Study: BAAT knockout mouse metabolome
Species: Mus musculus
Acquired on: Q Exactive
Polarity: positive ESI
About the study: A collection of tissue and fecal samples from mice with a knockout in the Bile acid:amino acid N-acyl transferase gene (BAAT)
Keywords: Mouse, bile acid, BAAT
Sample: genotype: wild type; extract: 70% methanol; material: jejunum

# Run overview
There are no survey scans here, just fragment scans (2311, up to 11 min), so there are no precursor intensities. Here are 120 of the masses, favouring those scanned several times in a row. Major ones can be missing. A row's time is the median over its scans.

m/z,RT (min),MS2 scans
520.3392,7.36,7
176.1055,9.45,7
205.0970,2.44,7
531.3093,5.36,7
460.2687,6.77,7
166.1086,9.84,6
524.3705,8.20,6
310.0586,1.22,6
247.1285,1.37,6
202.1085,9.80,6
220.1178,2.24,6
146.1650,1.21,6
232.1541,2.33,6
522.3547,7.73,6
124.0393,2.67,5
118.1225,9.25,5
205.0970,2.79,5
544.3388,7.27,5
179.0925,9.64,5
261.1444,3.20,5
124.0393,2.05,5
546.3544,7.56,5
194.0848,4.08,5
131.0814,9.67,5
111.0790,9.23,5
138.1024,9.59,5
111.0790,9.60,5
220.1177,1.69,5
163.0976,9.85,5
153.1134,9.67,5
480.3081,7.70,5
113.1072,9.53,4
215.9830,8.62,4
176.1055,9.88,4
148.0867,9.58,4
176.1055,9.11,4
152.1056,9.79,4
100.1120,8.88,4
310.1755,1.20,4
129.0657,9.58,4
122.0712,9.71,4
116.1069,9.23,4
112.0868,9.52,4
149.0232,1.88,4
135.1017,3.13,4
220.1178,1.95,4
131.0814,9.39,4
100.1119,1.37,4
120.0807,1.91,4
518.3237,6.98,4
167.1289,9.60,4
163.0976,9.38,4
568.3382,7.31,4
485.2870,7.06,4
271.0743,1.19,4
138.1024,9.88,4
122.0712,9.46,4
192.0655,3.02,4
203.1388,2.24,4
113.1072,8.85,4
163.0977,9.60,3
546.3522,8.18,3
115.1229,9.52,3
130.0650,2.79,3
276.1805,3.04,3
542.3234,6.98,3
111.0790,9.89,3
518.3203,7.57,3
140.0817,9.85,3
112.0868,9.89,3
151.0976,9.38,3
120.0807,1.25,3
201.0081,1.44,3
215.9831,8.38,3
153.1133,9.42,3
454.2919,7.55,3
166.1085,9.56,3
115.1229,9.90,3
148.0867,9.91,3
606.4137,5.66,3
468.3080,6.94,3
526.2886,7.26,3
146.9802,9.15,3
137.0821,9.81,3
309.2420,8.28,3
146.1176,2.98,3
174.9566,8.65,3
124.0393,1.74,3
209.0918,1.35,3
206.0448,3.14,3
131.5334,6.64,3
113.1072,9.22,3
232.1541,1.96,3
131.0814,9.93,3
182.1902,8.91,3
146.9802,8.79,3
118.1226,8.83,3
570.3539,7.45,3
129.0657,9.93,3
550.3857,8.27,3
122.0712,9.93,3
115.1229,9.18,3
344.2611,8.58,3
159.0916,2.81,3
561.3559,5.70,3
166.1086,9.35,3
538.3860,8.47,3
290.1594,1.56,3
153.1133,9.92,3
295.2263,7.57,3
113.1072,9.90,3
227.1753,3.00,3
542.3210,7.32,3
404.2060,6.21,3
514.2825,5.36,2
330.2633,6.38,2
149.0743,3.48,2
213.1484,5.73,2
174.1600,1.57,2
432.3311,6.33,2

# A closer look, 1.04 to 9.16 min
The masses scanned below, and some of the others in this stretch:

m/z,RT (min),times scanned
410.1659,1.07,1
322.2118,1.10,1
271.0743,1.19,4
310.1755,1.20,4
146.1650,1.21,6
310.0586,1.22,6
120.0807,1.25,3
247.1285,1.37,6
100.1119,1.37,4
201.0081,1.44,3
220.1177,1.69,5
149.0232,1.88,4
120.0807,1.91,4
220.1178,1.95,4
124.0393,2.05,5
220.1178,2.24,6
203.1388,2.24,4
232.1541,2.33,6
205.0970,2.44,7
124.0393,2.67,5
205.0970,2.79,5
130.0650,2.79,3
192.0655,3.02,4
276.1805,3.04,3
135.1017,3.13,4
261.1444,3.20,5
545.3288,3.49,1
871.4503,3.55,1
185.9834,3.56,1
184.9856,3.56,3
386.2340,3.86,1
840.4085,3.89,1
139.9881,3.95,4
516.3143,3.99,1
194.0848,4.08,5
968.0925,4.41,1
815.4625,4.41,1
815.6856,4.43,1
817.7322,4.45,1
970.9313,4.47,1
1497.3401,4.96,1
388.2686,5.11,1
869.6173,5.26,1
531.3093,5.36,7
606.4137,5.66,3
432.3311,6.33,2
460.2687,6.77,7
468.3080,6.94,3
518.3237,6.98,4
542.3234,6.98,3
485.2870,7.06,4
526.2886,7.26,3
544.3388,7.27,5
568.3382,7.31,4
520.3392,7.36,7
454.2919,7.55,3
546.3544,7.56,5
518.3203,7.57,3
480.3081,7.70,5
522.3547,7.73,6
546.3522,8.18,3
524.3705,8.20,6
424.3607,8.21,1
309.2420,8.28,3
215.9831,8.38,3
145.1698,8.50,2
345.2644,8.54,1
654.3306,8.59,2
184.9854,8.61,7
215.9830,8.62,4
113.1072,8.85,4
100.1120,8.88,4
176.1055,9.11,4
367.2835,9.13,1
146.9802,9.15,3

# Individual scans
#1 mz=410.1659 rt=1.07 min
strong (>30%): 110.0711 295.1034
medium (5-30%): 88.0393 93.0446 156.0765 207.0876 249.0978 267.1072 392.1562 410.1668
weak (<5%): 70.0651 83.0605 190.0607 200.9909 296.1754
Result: Ion C17H24N5O7+, likely [M+H]+ of C17H23N5O7; structure open. Confidence 0.98.
Candidates for C17H23N5O7 [M+H]+, with the chance of each: CC(=O)NC(CC(=O)O)C(=O)NC(Cc1cnc[nH]1)C(=O)N1CCCC1C(=O)O (in silico): 22%; other: 78%
Fragment ions: 70.0651: C4H8N+; 83.0605: C4H7N2+; 88.0393: C3H6NO2+; 93.0446: C5H5N2+; 110.0711: C5H8N3+; 156.0765: C6H10N3O2+; 207.0876: C9H11N4O2+; 249.0978: C11H13N4O3+; 295.1034: C12H15N4O5+; 392.1562: C17H22N5O6+ loss of H2O; 410.1668: C17H24N5O7+ precursor

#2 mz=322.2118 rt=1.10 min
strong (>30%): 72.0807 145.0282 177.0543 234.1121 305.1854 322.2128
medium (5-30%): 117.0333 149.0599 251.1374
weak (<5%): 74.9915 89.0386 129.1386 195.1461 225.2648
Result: Ion C17H28N3O3+, likely [M+H]+ of C17H27N3O3; structure open. Confidence 0.98.
Candidates for C17H27N3O3 [M+H]+, with the chance of each: COc1cc(C=CC(=O)NCCCNCCCCN)ccc1O (in silico): 18%; COc1cc(C=CC(=O)NCCCCNCCCN)ccc1O: 16%; other: 66%
Fragment ions: 72.0807: C4H10N+; 89.0386: C7H5+; 117.0333: C8H5O+; 129.1386: C7H17N2+; 145.0282: C9H5O2+; 149.0599: C9H9O2+; 177.0543: C10H9O3+; 234.1121: C13H16NO3+ loss of C4H12N2; 305.1854: C17H25N2O3+ loss of NH3; 322.2128: C17H28N3O3+ precursor

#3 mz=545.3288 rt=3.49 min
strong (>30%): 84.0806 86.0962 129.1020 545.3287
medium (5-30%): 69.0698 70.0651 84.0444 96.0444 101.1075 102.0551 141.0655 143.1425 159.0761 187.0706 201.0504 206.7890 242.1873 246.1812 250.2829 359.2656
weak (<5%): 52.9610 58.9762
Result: Ion C24H45N6O8+, likely [M+H]+ of C24H44N6O8; structure open. Confidence 0.96.
Candidates for C24H44N6O8 [M+H]+, with the chance of each: CCC(C)C(NC(=O)C(CCC(=O)O)NC(=O)CN)C(=O)NC(CCCCN)C(=O)NC(C(=O)O)C(C)C (in silico): 18%; other: 82%
Fragment ions: 69.0698: C5H9+; 70.0651: C4H8N+; 84.0444: C4H6NO+; 84.0806: C5H10N+; 86.0962: C5H12N+; 96.0444: C5H6NO+; 101.1075: C5H13N2+; 102.0551: C4H8NO2+; 129.1020: C6H13N2O+; 141.0655: C6H9N2O2+; 143.1425: C9H19O+; 159.0761: C6H11N2O3+; 187.0706: C7H11N2O4+; 201.0504: C7H9N2O5+; 246.1812: C11H24N3O3+; 359.2656: C17H35N4O4+; 545.3287: C24H45N6O8+ precursor

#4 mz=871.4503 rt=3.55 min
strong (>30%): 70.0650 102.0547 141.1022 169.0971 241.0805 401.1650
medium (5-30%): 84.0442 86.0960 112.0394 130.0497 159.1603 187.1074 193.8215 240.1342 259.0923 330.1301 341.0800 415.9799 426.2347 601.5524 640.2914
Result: Best ion formula, uncertain: C40H64N8NaO12+. Another ion of the same compound would help confirm this. Confidence 0.69.
Fragment ions: 70.0650: C4H8N+; 84.0442: C4H6NO+; 86.0960: C5H12N+; 102.0547: C4H8NO2+; 112.0394: C5H6NO2+; 130.0497: C5H8NO3+; 141.1022: C7H13N2O+; 159.1603: C7H19N4+; 169.0971: C8H13N2O2+; 187.1074: C8H15N2O3+; 240.1342: C11H18N3O3+; 241.0805: C9H10N6NaO+; 259.0923: C10H15N2O6+

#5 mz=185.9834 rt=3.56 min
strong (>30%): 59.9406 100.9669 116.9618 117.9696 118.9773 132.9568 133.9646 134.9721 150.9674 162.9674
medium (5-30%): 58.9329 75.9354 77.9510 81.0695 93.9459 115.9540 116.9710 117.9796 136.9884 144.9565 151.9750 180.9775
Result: Reads as inorganic or metal-containing ion. Confidence 0.80.

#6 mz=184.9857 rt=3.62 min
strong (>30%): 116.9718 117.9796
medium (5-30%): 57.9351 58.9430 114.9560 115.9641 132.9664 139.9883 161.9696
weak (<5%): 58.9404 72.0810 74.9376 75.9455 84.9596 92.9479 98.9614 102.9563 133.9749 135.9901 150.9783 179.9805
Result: Reads as inorganic or metal-containing ion. Confidence 0.80.

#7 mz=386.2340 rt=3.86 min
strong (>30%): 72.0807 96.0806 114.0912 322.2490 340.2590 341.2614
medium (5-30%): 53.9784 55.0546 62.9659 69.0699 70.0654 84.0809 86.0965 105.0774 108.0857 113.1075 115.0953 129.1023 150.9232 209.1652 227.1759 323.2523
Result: By mass alone: 129.1023 C6H13N2O+, 114.0912 C6H12NO+, 113.1075 C6H13N2+, 96.0806 C6H10N+, 86.0965 C5H12N+, 84.0809 C5H10N+, 72.0807 C4H10N+, 70.0654 C4H8N+, 69.0699 C5H9+, 55.0546 C4H7+.

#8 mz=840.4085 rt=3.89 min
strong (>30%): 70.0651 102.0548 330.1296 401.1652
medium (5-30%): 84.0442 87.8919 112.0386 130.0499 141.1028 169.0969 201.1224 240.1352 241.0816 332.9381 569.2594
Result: Best ion formula, uncertain: C36H58N9O14+. Another ion of the same compound would help confirm this. Confidence 0.52.
Fragment ions: 70.0651: C4H8N+; 84.0442: C4H6NO+; 102.0548: C4H8NO2+; 112.0386: C5H6NO2+; 130.0499: C5H8NO3+; 141.1028: C7H13N2O+; 169.0969: C8H13N2O2+; 201.1224: C9H17N2O3+; 240.1352: C13H20O4+•; 241.0816: C10H13N2O5+

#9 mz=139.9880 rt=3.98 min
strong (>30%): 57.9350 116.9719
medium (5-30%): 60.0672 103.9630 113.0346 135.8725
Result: Reads as inorganic or metal-containing ion. Confidence 0.65.

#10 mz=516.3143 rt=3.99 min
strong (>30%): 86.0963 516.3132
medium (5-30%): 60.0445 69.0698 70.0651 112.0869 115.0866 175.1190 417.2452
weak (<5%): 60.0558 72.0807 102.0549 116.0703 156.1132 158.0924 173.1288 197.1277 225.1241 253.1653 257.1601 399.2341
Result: Ion C22H42N7O7+, likely [M+H]+ of C22H41N7O7; structure open. Confidence 0.85.
Fragment ions: 60.0445: C2H6NO+; 69.0698: C5H9+; 70.0651: C4H8N+; 86.0963: C5H12N+; 112.0869: C5H10N3+; 115.0866: C5H11N2O+; 175.1190: C6H15N4O2+; 257.1601: C11H21N4O3+; 417.2452: C17H33N6O6+ loss of C5H9NO; 516.3132: C22H42N7O7+ precursor

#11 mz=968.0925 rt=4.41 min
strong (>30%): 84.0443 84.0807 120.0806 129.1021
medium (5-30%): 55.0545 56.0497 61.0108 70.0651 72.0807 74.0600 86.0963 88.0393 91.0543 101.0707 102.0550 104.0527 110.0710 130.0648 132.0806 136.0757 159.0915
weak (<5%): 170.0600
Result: By mass alone: 159.0915 C10H11N2+, 136.0757 C8H10NO+, 132.0806 C9H10N+, 130.0648 C9H8N+, 129.1021 C6H13N2O+, 120.0806 C8H10N+, 110.0710 C5H8N3+, 102.0550 C4H8NO2+, 101.0707 C4H9N2O+, 91.0543 C7H7+, 88.0393 C3H6NO2+, 86.0963 C5H12N+, 84.0807 C5H10N+, 84.0443 C4H6NO+, 74.0600 C3H8NO+, 72.0807 C4H10N+, 70.0651 C4H8N+, 56.0497 C3H6N+, 55.0545 C4H7+.

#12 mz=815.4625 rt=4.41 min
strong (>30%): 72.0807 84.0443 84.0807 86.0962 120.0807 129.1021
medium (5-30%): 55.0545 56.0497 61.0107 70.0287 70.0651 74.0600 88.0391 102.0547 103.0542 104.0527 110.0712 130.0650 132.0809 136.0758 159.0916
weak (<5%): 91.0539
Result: By mass alone: 159.0916 C10H11N2+, 136.0758 C8H10NO+, 132.0809 C9H10N+, 130.0650 C9H8N+, 129.1021 C6H13N2O+, 120.0807 C8H10N+, 110.0712 C5H8N3+, 103.0542 C8H7+, 102.0547 C4H8NO2+, 88.0391 C3H6NO2+, 86.0962 C5H12N+, 84.0807 C5H10N+, 84.0443 C4H6NO+, 74.0600 C3H8NO+, 72.0807 C4H10N+, 70.0651 C4H8N+, 70.0287 C3H4NO+, 56.0497 C3H6N+, 55.0545 C4H7+.

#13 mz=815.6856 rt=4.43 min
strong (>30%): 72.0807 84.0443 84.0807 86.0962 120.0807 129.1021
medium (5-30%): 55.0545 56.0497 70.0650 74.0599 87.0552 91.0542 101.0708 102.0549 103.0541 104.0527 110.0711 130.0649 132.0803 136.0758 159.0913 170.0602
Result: By mass alone: 159.0913 C10H11N2+, 136.0758 C8H10NO+, 132.0803 C9H10N+, 130.0649 C9H8N+, 129.1021 C6H13N2O+, 120.0807 C8H10N+, 110.0711 C5H8N3+, 103.0541 C8H7+, 102.0549 C4H8NO2+, 101.0708 C4H9N2O+, 91.0542 C7H7+, 87.0552 C3H7N2O+, 86.0962 C5H12N+, 84.0807 C5H10N+, 84.0443 C4H6NO+, 74.0599 C3H8NO+, 72.0807 C4H10N+, 70.0650 C4H8N+, 56.0497 C3H6N+, 55.0545 C4H7+.

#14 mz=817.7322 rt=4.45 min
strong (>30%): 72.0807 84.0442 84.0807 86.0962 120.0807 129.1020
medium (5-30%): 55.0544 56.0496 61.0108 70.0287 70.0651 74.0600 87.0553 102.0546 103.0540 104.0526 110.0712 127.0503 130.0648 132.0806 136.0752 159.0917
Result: By mass alone: 159.0917 C10H11N2+, 136.0752 C8H10NO+, 132.0806 C9H10N+, 130.0648 C9H8N+, 129.1020 C6H13N2O+, 127.0503 C5H7N2O2+, 120.0807 C8H10N+, 110.0712 C5H8N3+, 103.0540 C8H7+, 102.0546 C4H8NO2+, 87.0553 C3H7N2O+, 86.0962 C5H12N+, 84.0807 C5H10N+, 84.0442 C4H6NO+, 74.0600 C3H8NO+, 72.0807 C4H10N+, 70.0651 C4H8N+, 70.0287 C3H4NO+, 56.0496 C3H6N+, 55.0544 C4H7+.

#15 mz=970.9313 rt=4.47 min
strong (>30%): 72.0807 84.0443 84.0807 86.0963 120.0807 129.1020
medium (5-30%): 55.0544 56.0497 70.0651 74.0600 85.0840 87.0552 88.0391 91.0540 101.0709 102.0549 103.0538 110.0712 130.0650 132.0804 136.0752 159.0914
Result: By mass alone: 159.0914 C10H11N2+, 136.0752 C8H10NO+, 132.0804 C9H10N+, 130.0650 C9H8N+, 129.1020 C6H13N2O+, 120.0807 C8H10N+, 110.0712 C5H8N3+, 103.0538 C8H7+, 102.0549 C4H8NO2+, 101.0709 C4H9N2O+, 91.0540 C7H7+, 88.0391 C3H6NO2+, 87.0552 C3H7N2O+, 86.0963 C5H12N+, 84.0807 C5H10N+, 84.0443 C4H6NO+, 74.0600 C3H8NO+, 72.0807 C4H10N+, 70.0651 C4H8N+, 56.0497 C3H6N+, 55.0544 C4H7+.

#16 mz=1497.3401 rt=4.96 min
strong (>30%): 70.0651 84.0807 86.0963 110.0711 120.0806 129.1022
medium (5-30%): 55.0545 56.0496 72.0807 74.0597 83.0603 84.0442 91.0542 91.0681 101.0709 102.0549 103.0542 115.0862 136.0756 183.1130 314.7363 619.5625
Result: By mass alone: 136.0756 C8H10NO+, 129.1022 C6H13N2O+, 120.0806 C8H10N+, 115.0862 C5H11N2O+, 110.0711 C5H8N3+, 103.0542 C8H7+, 102.0549 C4H8NO2+, 101.0709 C4H9N2O+, 91.0542 C7H7+, 86.0963 C5H12N+, 84.0807 C5H10N+, 84.0442 C4H6NO+, 83.0603 C4H7N2+, 74.0597 C3H8NO+, 72.0807 C4H10N+, 70.0651 C4H8N+, 56.0496 C3H6N+, 55.0545 C4H7+.

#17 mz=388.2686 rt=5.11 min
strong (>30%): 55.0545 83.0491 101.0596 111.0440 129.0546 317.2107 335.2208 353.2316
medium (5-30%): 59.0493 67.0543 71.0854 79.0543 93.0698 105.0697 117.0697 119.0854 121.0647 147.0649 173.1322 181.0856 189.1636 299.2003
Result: Ion formula C20H38NO6+; adduct and structure open. Confidence 1.00.
Fragment ions: 55.0545: C4H7+; 59.0493: C3H7O+; 67.0543: C5H7+; 71.0854: C5H11+; 79.0543: C6H7+; 83.0491: C5H7O+; 93.0698: C7H9+; 101.0596: C5H9O2+; 105.0697: C8H9+; 111.0440: C6H7O2+; 117.0697: C9H9+; 119.0854: C9H11+; 121.0647: C8H9O+; 129.0546: C6H9O3+; 147.0649: C6H11O4+; 173.1322: C13H17+; 181.0856: C10H13O3+; 189.1636: C14H21+; 299.2003: C20H27O2+; 317.2107: C20H29O3+; 335.2208: C20H31O4+ loss of 2 H2O + NH3; 353.2316: C20H33O5+ loss of H2O + NH3

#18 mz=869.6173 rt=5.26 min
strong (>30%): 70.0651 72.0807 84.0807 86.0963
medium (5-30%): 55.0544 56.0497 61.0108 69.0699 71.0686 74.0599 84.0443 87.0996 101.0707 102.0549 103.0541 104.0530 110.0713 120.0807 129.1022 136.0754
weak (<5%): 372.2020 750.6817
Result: By mass alone: 136.0754 C8H10NO+, 129.1022 C6H13N2O+, 120.0807 C8H10N+, 110.0713 C5H8N3+, 103.0541 C8H7+, 102.0549 C4H8NO2+, 101.0707 C4H9N2O+, 86.0963 C5H12N+, 84.0807 C5H10N+, 84.0443 C4H6NO+, 74.0599 C3H8NO+, 72.0807 C4H10N+, 70.0651 C4H8N+, 69.0699 C5H9+, 56.0497 C3H6N+, 55.0544 C4H7+.

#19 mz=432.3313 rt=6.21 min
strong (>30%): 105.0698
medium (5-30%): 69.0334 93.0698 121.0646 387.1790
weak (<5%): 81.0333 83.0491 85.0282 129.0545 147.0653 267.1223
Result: Best ion formula, uncertain: C23H46NO6+. Another ion of the same compound would help confirm this. Confidence 0.85.
Fragment ions: 69.0334: C4H5O+; 93.0698: C7H9+; 105.0698: C8H9+; 121.0646: C8H9O+

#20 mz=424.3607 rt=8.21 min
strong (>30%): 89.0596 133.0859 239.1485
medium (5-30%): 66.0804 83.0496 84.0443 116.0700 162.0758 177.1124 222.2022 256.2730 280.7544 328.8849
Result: Ion formula C22H50NO6+; adduct and structure open. Confidence 0.98. Class: Organooxygen compounds.
Fragment ions: 83.0496: C5H7O+; 162.0758: C6H12NO4+; 239.1485: C10H23O6+

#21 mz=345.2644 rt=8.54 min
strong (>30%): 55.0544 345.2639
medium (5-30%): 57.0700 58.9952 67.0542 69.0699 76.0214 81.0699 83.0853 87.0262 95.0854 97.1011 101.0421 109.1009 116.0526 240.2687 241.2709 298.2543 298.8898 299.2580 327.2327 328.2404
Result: Ion C19H38NO2S+, likely [M+H]+ of C19H37NO2S; structure open. Confidence 0.88. Class: Carboxylic acids and derivatives. What was isolated is the M+1 isotope of that ion.

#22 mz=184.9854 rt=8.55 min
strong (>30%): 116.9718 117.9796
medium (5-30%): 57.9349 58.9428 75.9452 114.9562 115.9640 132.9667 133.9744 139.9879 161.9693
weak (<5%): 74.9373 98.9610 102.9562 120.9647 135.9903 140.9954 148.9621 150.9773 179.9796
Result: Reads as inorganic or metal-containing ion. Confidence 0.80.

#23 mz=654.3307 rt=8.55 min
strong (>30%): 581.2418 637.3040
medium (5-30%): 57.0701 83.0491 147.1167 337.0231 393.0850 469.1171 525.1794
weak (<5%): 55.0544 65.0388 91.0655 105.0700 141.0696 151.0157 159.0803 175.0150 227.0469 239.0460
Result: Tentatively CC(C)(C)c1ccc(OP2(=O)OCC3(CO2)COP(=O)(Oc2ccc(C(C)(C)C)cc2C(C)(C)C)OC3)c(C(C)(C)C)c1 (C33H50O8P2, [M+NH4]+). Confidence 0.51.
Candidates for C33H50O8P2 [M+NH4]+, with the chance of each: CC(C)(C)c1ccc(OP2(=O)OCC3(CO2)COP(=O)(Oc2ccc(C(C)(C)C)cc2C(C)(C)C)OC3)c(C(C)(C)C)c1: 51%; other: 49%
Fragment ions: 57.0701: C4H9+; 83.0491: C5H7O+; 147.1167: C11H15+; 239.0460: C11H12O4P+; 337.0231: C11H15O8P2+; 393.0850: C15H23O8P2+; 469.1171: C21H27O8P2+; 525.1794: C25H35O8P2+; 581.2418: C29H43O8P2+ loss of C4H11N; 637.3040: C33H51O8P2+ loss of NH3

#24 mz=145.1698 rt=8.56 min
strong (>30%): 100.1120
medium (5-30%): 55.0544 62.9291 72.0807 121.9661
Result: Ion C8H21N2+, likely [M+H]+ of C8H20N2; structure open. Confidence 0.96.
Candidates for C8H20N2 [M+H]+, with the chance of each: 1-N,1-N,3-N,3-N-tetramethylbutane-1,3-diamine, CC(CCN(C)C)N(C)C: 12%; 1-N,3-N-diethylbutane-1,3-diamine, CCNCCC(C)NCC: 3%; other: 85%
Fragment ions: 55.0544: C4H7+; 72.0807: C4H10N+ loss of C4H11N; 100.1120: C6H14N+ loss of C2H7N

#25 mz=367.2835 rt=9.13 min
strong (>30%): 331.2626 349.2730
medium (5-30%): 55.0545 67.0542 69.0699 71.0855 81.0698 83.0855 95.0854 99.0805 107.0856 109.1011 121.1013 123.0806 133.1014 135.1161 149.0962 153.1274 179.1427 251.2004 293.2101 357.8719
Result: Ion formula C22H39O4+; adduct and structure open. Confidence 0.99.
Fragment ions: 55.0545: C4H7+; 67.0542: C5H7+; 69.0699: C5H9+; 71.0855: C5H11+; 81.0698: C6H9+; 83.0855: C6H11+; 95.0854: C7H11+; 99.0805: C6H11O+; 107.0856: C8H11+; 109.1011: C8H13+; 121.1013: C9H13+; 123.0806: C8H11O+; 133.1014: C10H13+; 135.1161: C10H15+; 149.0962: C10H13O+; 153.1274: C10H17O+; 179.1427: C12H19O+; 251.2004: C16H27O2+; 293.2101: C18H29O3+ loss of C4H10O; 331.2626: C22H35O2+ loss of 2 H2O; 349.2730: C22H37O3+ loss of H2O

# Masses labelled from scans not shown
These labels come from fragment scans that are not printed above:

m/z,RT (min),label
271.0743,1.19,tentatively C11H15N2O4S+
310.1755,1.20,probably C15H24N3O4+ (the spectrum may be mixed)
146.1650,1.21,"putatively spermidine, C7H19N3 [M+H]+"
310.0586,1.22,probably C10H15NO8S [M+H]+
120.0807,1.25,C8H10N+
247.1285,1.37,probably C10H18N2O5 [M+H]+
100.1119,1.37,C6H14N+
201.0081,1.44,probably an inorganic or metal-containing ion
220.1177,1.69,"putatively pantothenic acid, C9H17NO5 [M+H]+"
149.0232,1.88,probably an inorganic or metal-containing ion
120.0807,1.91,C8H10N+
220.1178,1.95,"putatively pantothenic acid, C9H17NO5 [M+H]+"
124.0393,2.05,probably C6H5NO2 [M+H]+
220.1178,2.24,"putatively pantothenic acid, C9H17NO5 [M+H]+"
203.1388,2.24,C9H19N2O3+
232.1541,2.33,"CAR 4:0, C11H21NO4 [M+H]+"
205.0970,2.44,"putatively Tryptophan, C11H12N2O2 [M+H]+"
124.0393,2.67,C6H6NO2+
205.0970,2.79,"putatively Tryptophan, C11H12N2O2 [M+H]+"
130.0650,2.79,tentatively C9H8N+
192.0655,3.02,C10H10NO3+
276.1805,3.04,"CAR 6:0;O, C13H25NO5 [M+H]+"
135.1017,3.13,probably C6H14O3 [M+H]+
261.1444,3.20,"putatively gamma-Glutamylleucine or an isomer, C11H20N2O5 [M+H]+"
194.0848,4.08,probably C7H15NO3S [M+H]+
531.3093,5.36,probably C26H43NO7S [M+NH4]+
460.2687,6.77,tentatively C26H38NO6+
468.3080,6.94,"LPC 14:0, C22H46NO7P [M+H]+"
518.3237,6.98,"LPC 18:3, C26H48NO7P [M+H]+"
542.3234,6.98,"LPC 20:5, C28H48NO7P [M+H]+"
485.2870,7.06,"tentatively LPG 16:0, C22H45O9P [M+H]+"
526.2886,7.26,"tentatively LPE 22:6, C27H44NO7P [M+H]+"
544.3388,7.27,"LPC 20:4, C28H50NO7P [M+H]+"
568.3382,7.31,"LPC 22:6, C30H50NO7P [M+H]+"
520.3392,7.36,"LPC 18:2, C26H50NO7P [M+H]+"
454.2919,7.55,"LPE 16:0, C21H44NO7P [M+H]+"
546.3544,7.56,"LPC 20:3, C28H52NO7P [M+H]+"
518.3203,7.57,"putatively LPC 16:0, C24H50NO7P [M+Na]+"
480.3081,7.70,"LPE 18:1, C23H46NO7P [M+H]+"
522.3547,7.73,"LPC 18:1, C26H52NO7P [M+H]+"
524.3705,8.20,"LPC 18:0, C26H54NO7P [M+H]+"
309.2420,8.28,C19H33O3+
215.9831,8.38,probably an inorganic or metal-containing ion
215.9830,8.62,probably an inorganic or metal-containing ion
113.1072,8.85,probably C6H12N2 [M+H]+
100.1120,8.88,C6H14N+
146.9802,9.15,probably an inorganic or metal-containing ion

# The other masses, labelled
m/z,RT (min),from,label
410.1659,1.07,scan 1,probably C17H23N5O7 [M+H]+
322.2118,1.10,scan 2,probably C17H27N3O3 [M+H]+
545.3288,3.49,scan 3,probably C24H44N6O8 [M+H]+
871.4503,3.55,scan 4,tentatively C40H64N8NaO12+
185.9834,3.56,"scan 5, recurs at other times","probably an inorganic or metal-containing ion (perhaps background, or a peak's tail)"
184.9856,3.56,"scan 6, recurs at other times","probably an inorganic or metal-containing ion (perhaps background, or a peak's tail)"
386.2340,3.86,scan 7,unassigned
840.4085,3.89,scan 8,tentatively C36H58N9O14+
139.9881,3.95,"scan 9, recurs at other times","probably an inorganic or metal-containing ion (perhaps background, or a peak's tail)"
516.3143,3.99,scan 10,probably C22H41N7O7 [M+H]+
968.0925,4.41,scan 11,unassigned
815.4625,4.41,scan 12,unassigned
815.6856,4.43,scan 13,unassigned
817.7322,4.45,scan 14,unassigned
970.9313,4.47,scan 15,unassigned
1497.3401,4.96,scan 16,unassigned
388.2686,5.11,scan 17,C20H38NO6+
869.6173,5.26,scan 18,unassigned
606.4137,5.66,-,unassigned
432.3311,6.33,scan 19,tentatively C23H46NO6+
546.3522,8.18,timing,probably [M+Na]+ of the molecule that gives 524.3705 (LPC 18:0)
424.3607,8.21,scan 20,C22H50NO6+
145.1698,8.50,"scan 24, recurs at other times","probably C8H20N2 [M+H]+ (perhaps background, or a peak's tail)"
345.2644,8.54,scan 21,perhaps an isotope peak of C19H38NO2S+
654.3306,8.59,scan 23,"tentatively CC(C)(C)c1ccc(OP2(=O)OCC3(CO2)COP(=O)(Oc2ccc(C(C)(C)C)cc2C(C)(C)C)OC3)c(C(C)(C)C)c1, C33H50O8P2 [M+NH4]+, usually a lab contaminant"
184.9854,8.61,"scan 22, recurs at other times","probably an inorganic or metal-containing ion (perhaps background, or a peak's tail)"
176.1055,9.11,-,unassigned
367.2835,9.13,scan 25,C22H39O4+

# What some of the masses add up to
- At 8.20 min, 2 masses probably come from one molecule, LPC 18:0 (C26H54NO7P): 524.3705 [M+H]+ and 546.3522 [M+Na]+.